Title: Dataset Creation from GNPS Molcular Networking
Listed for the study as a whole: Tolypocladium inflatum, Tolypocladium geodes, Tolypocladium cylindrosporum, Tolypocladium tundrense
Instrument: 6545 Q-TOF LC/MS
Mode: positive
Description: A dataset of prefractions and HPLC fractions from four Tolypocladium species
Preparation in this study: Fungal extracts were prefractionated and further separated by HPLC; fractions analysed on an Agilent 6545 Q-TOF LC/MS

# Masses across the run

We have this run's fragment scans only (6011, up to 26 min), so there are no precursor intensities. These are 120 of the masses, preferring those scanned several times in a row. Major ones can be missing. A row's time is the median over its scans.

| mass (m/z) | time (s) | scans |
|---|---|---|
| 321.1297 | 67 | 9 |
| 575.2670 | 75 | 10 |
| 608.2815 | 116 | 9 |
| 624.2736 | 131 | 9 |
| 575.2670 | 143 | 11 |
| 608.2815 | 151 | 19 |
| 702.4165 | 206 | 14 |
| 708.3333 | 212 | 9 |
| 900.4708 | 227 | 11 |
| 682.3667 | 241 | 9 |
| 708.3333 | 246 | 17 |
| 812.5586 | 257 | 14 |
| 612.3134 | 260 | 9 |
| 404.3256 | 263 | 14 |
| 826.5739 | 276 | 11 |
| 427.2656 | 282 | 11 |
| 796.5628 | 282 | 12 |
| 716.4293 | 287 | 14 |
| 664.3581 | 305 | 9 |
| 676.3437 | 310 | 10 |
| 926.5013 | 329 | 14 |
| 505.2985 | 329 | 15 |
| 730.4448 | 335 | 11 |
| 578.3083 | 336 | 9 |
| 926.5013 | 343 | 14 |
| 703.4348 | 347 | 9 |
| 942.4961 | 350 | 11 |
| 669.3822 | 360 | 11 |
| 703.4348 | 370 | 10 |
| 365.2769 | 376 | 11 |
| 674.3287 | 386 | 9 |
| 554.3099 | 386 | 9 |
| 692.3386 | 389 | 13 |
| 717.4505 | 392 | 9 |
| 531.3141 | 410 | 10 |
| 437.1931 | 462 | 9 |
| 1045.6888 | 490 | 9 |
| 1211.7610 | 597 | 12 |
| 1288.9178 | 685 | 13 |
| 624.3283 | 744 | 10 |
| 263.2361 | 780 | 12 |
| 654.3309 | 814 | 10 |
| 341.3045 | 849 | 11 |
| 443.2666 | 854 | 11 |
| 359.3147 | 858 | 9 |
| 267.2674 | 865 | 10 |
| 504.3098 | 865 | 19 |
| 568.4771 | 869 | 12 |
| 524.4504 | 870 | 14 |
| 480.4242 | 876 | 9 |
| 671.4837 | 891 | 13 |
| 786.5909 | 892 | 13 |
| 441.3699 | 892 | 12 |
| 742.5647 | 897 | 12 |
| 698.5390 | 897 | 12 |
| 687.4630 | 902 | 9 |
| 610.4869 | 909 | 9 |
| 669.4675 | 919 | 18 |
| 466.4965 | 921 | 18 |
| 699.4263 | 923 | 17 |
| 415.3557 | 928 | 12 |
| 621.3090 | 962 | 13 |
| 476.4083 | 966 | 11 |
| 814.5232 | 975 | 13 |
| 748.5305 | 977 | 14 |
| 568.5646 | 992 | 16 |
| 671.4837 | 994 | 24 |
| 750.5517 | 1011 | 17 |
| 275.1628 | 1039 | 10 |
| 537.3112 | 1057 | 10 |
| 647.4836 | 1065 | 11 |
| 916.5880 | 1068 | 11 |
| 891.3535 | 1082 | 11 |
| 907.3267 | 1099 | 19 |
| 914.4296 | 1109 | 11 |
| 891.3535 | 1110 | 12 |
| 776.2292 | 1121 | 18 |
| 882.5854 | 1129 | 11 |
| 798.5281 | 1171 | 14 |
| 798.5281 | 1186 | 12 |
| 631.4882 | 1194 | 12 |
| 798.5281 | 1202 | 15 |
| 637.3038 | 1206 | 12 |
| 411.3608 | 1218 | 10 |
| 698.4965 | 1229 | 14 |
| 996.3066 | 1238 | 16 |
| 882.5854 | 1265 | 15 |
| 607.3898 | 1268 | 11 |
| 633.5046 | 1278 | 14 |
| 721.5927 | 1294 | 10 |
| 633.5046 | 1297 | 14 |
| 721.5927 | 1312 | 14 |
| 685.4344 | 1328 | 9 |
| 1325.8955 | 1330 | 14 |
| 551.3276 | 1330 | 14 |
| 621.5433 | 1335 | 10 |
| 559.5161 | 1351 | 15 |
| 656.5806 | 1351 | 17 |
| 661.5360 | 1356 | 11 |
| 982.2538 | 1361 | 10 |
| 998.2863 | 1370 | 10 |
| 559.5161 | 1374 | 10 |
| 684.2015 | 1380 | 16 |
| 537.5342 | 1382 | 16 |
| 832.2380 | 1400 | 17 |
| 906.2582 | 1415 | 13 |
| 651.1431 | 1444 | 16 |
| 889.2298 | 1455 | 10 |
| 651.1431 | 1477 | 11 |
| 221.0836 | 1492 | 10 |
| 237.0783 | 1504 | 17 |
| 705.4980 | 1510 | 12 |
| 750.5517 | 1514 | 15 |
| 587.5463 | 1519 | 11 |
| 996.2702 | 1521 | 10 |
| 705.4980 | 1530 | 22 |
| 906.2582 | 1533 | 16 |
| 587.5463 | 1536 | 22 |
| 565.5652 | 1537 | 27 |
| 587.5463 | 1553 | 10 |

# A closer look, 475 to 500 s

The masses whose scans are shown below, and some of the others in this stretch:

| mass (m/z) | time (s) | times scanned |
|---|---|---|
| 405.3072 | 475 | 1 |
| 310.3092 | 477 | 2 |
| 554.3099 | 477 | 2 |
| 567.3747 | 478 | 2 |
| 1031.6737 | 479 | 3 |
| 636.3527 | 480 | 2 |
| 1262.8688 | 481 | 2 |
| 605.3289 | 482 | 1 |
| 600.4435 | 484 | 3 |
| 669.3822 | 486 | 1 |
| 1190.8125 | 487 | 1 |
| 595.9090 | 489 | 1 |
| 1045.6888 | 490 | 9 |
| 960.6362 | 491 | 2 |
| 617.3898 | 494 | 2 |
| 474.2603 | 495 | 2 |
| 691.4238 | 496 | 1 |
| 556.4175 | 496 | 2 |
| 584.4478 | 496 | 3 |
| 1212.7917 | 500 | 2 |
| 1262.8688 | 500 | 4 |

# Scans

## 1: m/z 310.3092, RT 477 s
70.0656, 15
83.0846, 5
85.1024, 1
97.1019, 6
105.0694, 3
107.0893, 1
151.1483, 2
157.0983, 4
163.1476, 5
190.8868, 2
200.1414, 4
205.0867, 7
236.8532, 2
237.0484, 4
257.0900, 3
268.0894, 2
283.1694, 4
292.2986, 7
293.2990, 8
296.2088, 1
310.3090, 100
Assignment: Tentative composition C20H40NO+. (p = 0.68).
Fragment ions: 310.3090: C20H40NO+ precursor; 292.2986: C20H38N+; 163.1476: C12H19+; 151.1483: C11H19+; 105.0694: C8H9+; 97.1019: C7H13+; 83.0846: C6H11+; 70.0656: C4H8N+

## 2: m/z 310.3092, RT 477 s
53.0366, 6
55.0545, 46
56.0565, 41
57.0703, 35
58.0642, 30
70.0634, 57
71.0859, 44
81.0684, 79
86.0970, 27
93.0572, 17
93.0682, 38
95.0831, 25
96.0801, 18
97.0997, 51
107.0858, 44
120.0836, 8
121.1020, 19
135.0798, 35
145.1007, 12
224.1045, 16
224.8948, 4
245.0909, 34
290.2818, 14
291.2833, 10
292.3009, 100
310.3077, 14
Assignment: Tentative composition C20H40NO+.

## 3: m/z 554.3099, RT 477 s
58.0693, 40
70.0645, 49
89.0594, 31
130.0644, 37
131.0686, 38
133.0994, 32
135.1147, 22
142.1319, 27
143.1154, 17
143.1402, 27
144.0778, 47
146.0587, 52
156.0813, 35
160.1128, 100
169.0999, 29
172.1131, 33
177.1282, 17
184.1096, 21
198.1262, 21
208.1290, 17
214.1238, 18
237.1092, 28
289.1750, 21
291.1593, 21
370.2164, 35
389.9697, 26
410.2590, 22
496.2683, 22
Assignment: Low-mass fragments fit 160.1128 C11H14N+, 156.0813 C11H10N+, 130.0644 C9H8N+, 89.0594 C4H9O2+, 70.0645 C4H8N+.

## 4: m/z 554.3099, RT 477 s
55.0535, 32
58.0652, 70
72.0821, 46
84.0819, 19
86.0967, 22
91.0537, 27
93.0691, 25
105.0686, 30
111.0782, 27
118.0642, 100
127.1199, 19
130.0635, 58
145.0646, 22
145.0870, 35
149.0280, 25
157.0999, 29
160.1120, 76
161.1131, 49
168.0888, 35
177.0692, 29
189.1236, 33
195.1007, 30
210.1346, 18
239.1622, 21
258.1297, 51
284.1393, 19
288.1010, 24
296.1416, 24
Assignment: Low-mass fragments fit 160.1120 C11H14N+, 118.0642 C8H8N+, 93.0691 C7H9+, 91.0537 C7H7+, 86.0967 C5H12N+, 58.0652 C3H8N+, 55.0535 C4H7+.

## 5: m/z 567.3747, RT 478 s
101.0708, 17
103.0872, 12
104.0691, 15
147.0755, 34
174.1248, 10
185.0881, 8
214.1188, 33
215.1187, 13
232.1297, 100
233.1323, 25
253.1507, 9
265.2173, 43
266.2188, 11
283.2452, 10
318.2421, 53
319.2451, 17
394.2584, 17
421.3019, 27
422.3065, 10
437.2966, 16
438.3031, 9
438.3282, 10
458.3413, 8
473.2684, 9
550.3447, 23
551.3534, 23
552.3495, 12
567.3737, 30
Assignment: Ion C29H51N4O7+, likely [M+H]+ of C29H50N4O7; structure open. This ion alone may not settle the call. (p = 0.90).
Fragment ions: 567.3737: C29H51N4O7+ precursor; 552.3495: C28H48N4O7+•; 551.3534: C29H49N3O7+•; 550.3447: C29H48N3O7+; 437.2966: C19H41N4O7+; 421.3019: C19H41N4O6+; 394.2584: C22H36NO5+; 318.2421: C20H32NO2+; 265.2173: C17H29O2+; 253.1507: C8H21N4O5+; 232.1297: C9H18N3O4+; 215.1187: C13H15N2O+; 214.1188: C9H16N3O3+; 147.0755: C5H11N2O3+; 103.0872: C4H11N2O+; 101.0708: C4H9N2O+

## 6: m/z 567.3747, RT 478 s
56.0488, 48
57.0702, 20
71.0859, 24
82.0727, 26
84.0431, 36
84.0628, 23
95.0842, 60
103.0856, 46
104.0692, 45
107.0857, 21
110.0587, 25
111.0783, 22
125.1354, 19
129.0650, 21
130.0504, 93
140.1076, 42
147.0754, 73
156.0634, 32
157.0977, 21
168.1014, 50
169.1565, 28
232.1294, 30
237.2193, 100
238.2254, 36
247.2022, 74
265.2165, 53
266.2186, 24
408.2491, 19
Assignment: Ion C29H51N4O7+, likely [M+H]+ of C29H50N4O7; structure open. This ion alone may not settle the call. (p = 0.91).
Fragment ions: 408.2491: C21H34N3O5+; 265.2165: C17H29O2+; 247.2022: C12H27N2O3+; 232.1294: C9H18N3O4+; 168.1014: C9H14NO2+; 157.0977: C7H13N2O2+; 156.0634: C5H8N4O2+•; 147.0754: C5H11N2O3+; 140.1076: C8H14NO+; 130.0504: C5H8NO3+; 129.0650: C5H9N2O2+; 110.0587: C4H6N4+•; 107.0857: C8H11+; 103.0856: C4H11N2O+; 71.0859: C5H11+; 57.0702: C4H9+; 56.0488: C3H6N+

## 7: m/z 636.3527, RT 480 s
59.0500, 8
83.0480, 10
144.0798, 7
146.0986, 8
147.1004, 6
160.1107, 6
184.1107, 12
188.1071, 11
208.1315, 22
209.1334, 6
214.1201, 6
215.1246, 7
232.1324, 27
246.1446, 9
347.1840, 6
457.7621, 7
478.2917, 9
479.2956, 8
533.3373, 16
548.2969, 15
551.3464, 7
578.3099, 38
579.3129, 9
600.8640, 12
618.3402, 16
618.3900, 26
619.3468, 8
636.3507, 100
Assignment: Neutral losses: H2O to 618.3402. Low-mass fragments fit 144.0798 C10H10N+, 59.0500 C3H7O+.

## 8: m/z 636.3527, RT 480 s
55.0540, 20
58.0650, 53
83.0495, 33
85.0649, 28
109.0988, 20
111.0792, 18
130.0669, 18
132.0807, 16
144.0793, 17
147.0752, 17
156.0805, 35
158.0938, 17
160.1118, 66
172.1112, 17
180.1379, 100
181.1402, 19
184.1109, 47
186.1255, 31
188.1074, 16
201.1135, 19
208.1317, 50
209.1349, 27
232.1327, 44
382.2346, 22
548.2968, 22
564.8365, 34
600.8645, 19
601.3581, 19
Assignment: Low-mass fragments fit 172.1112 C12H14N+, 160.1118 C11H14N+, 156.0805 C11H10N+, 132.0807 C9H10N+, 83.0495 C5H7O+, 58.0650 C3H8N+, 55.0540 C4H7+.

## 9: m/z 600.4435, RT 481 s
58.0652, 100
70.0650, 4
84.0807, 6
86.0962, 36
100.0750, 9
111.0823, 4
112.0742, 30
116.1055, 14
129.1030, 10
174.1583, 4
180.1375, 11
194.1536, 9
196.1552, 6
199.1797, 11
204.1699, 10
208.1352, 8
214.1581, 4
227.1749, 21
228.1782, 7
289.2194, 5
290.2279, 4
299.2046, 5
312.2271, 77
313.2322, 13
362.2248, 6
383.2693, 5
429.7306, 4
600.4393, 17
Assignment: Low-mass fragments fit 129.1030 C6H13N2O+, 86.0962 C5H12N+, 84.0807 C5H10N+, 58.0652 C3H8N+.

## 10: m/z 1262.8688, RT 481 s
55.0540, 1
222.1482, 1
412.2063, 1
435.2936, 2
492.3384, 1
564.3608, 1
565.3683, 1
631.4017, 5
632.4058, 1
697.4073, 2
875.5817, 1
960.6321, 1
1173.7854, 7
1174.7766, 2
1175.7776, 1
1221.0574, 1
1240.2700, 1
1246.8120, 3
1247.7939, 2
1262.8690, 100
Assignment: Tentative composition C64H116N11O14+. (p = 0.68).
Candidates for C64H115N11O14 [M+H]+, with the chance of each: oxeclosporin, CC=CCC(C)C(O)C1C(=O)NC(CC)C(=O)N(C)CC(=O)N(C)C(CC(C)C)C(=O)NC(C(C)C)C(=O)N(C)C(CC(C)C)C(=O)NC(C)C(=O)NC(COCCO)C(=O)N(C)C(CC(C)C)C(=O)N(C)C(CC(C)C)C(=O)N(C)C(C(C)C)C(=O)N1C, p=0.17; CC=CCC(C)C(O)C1C(=O)N(C)C(CC)C(=O)N(C)C(CO)C(=O)N(C)C(CC(C)(C)O)C(=O)NC(C(C)C)C(=O)N(C)C(CC(C)C)C(=O)NC(C)C(=O)NC(C)C(=O)N(C)C(CC(C)C)C(=O)N(C)C(CC(C)C)C(=O)N(C)C(C(C)C)C(=O)N1C, p=0.08; CC=CCC(C)C(O)C1C(=O)NC(CC)C(=O)N(C)C(OCCO)C(=O)N(C)C(CC(C)C)C(=O)NC(C(C)C)C(=O)N(C)C(CC(C)C)C(=O)NC(C)C(=O)NC(C)C(=O)N(C)C(CC(C)C)C(=O)N(C)C(CC(C)C)C(=O)N(C)C(C(C)C)C(=O)N1C, p=0.07; CC=CCC(C)C(O)C1C(=O)NC(CC)C(=O)N(C)C(OCC)C(=O)N(C)C(CC(C)(C)O)C(=O)NC(C(C)C)C(=O)N(C)C(CC(C)C)C(=O)NC(C)C(=O)NC(C)C(=O)N(C)C(CC(C)C)C(=O)N(C)C(CC(C)C)C(=O)N(C)C(C(C)C)C(=O)N1C, p=0.06; CC=CCC(C)C(O)C1C(=O)NC(CC)C(=O)N(C)C(CO)C(=O)N(C)C(CC(C)(C)OC)C(=O)NC(C(C)C)C(=O)N(C)C(CC(C)C)C(=O)NC(C)C(=O)NC(C)C(=O)N(C)C(CC(C)C)C(=O)N(C)C(CC(C)C)C(=O)N(C)C(C(C)C)C(=O)N1C, p=0.05; something else, p=0.57
Fragment ions: 1262.8690: C64H116N11O14+ precursor; 1175.7776: C60H105N9O14+•; 1174.7766: C59H104N11O13+; 1173.7854: C60H105N10O13+; 222.1482: C13H20NO2+; 55.0540: C4H7+

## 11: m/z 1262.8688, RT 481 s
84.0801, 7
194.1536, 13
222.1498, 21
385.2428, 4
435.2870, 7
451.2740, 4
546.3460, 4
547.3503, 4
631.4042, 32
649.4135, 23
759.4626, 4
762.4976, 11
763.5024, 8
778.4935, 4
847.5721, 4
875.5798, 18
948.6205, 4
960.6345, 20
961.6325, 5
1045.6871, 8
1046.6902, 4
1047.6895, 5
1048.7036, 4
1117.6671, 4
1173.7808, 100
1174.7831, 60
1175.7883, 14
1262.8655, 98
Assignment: Tentative composition C64H116N11O14+. (p = 0.78).
Candidates for C64H115N11O14 [M+H]+, with the chance of each: oxeclosporin, CC=CCC(C)C(O)C1C(=O)NC(CC)C(=O)N(C)CC(=O)N(C)C(CC(C)C)C(=O)NC(C(C)C)C(=O)N(C)C(CC(C)C)C(=O)NC(C)C(=O)NC(COCCO)C(=O)N(C)C(CC(C)C)C(=O)N(C)C(CC(C)C)C(=O)N(C)C(C(C)C)C(=O)N1C, p=0.20; CC=CCC(C)C(O)C1C(=O)NC(CC)C(=O)N(C)C(C)C(=O)N(C)C(C(COC)COC)C(=O)NC(C(C)C)C(=O)N(C)C(CC(C)C)C(=O)NC(C)C(=O)NC(C)C(=O)N(C)C(CC(C)C)C(=O)N(C)C(CC(C)C)C(=O)N(C)C(C(C)C)C(=O)N1C, p=0.04; CC=CCC(C)C(O)C1C(=O)NC(CC)C(=O)N(C)C(OCCO)C(=O)N(C)C(CC(C)C)C(=O)NC(C(C)C)C(=O)N(C)C(CC(C)C)C(=O)NC(C)C(=O)NC(C)C(=O)N(C)C(CC(C)C)C(=O)N(C)C(CC(C)C)C(=O)N(C)C(C(C)C)C(=O)N1C, p=0.04; CC=CCC(C)C(O)C1C(=O)N(C)C(CC)C(=O)N(C)C(CO)C(=O)N(C)C(CC(C)(C)O)C(=O)NC(C(C)C)C(=O)N(C)C(CC(C)C)C(=O)NC(C)C(=O)NC(C)C(=O)N(C)C(CC(C)C)C(=O)N(C)C(CC(C)C)C(=O)N(C)C(C(C)C)C(=O)N1C, p=0.04; CCOC(=O)CCCC(C)C(O)C1C(=O)NC(CC)C(=O)N(C)CC(=O)N(C)C(CC(C)C)C(=O)NC(C(C)C)C(=O)N(C)C(CC(C)C)C(=O)NC(C)C(=O)NC(C)C(=O)N(C)C(CC(C)C)C(=O)N(C)C(CC(C)C)C(=O)N(C)C(C(C)C)C(=O)N1C, p=0.04; something else, p=0.64
Fragment ions: 1262.8655: C64H116N11O14+ precursor; 1174.7831: C59H104N11O13+; 1173.7808: C60H105N10O13+; 222.1498: C13H20NO2+; 194.1536: C12H20NO+; 84.0801: C5H10N+

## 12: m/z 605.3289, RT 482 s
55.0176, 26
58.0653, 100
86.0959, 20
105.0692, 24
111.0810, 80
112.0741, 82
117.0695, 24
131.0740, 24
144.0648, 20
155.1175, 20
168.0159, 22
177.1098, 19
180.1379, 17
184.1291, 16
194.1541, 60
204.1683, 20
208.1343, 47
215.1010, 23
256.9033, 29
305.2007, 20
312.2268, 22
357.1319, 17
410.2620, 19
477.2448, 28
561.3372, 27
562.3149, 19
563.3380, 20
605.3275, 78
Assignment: Elutes with scan 5, and together they fit one molecule, C29H50N4O7, as [M+H]+ there and [M+K]+ here. Going by this scan only: Neutral losses: CO2 to 561.3372. Low-mass fragments fit 144.0648 C6H10NO3+, 117.0695 C9H9+, 111.0810 C7H11O+, 105.0692 C8H9+, 86.0959 C5H12N+, 58.0653 C3H8N+, 55.0176 C3H3O+.

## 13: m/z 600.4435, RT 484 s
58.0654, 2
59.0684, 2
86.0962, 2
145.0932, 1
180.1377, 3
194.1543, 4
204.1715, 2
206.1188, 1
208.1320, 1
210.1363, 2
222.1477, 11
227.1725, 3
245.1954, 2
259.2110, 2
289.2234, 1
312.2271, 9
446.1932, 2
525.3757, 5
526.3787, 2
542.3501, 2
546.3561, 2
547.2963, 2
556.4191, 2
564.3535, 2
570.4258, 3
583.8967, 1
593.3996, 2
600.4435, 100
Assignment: Low-mass fragments fit 86.0962 C5H12N+, 58.0654 C3H8N+.

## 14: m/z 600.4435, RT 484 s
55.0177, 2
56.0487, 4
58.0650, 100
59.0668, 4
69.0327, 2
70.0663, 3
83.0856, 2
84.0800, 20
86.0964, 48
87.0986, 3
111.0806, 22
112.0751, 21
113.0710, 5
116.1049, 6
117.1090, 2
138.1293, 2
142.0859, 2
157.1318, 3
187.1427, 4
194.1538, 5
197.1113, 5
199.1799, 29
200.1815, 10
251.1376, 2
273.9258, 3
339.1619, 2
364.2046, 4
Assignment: Low-mass fragments fit 113.0710 C5H9N2O+, 111.0806 C7H11O+, 86.0964 C5H12N+, 84.0800 C5H10N+, 58.0650 C3H8N+.

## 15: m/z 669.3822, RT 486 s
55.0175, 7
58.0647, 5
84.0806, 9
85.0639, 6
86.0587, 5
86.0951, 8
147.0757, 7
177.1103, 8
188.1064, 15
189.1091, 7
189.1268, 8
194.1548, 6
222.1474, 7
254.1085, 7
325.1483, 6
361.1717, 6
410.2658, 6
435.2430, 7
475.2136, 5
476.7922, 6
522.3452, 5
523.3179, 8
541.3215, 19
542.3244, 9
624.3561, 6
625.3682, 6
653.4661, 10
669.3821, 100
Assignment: Low-mass fragments fit 147.0757 C5H11N2O3+, 84.0806 C5H10N+, 58.0647 C3H8N+, 55.0175 C3H3O+.

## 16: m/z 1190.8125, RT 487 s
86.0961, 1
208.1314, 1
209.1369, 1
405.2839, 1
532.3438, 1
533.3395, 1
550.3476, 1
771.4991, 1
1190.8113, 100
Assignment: Tentative composition C60H108N11O13+. (p = 0.65).
Fragment ions: 1190.8113: C60H108N11O13+ precursor; 86.0961: C5H12N+

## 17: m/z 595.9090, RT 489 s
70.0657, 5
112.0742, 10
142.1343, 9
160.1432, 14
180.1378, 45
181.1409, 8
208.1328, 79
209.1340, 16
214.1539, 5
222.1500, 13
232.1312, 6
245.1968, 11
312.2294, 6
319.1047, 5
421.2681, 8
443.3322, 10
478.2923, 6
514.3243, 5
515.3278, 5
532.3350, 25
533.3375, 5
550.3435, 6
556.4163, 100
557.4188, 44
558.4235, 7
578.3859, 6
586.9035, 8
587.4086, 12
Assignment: Low-mass fragments fit 160.1432 C7H18N3O+, 70.0657 C4H8N+.

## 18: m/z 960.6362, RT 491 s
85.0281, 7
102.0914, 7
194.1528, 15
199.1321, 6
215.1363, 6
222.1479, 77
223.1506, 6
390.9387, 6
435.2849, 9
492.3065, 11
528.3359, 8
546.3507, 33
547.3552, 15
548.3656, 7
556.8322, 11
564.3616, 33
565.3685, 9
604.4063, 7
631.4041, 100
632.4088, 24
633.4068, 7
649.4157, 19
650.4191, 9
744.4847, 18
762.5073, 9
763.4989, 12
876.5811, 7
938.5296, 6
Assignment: Low-mass fragments fit 102.0914 C5H12NO+, 85.0281 C4H5O2+.

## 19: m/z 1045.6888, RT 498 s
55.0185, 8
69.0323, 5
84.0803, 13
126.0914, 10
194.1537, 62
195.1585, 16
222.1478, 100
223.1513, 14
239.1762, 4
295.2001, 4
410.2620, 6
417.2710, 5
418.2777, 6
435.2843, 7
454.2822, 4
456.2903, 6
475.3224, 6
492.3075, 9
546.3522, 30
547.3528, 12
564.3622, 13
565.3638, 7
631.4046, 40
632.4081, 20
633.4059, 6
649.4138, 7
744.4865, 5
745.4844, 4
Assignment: Low-mass fragments fit 126.0914 C7H12NO+, 84.0803 C5H10N+, 55.0185 C3H3O+.

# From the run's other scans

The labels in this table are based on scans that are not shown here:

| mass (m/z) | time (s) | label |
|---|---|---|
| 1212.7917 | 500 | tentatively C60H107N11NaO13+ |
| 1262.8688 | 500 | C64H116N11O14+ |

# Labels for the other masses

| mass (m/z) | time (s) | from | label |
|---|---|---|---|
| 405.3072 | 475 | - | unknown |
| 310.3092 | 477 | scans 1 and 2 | tentatively C20H40NO+ |
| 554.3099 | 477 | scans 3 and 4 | unknown |
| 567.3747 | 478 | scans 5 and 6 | probably C29H50N4O7 [M+H]+ |
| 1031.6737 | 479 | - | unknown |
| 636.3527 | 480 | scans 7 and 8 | unknown |
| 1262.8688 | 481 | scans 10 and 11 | tentatively C64H116N11O14+ |
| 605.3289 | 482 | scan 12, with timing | probably [M+K]+ of the molecule that gives 567.3747 (C29H50N4O7) |
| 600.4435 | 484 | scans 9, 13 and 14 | unknown |
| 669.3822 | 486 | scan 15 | unknown |
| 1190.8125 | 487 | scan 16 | tentatively C60H108N11O13+ |
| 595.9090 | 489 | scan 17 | unknown |
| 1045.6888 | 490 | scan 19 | unknown |
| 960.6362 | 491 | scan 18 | unknown |
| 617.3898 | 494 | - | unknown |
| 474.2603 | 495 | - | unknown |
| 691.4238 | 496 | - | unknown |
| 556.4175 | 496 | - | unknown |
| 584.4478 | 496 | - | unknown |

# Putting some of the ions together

- At 478 s, 2 masses probably come from one molecule, C29H50N4O7: 567.3747 [M+H]+ and 605.3289 [M+K]+.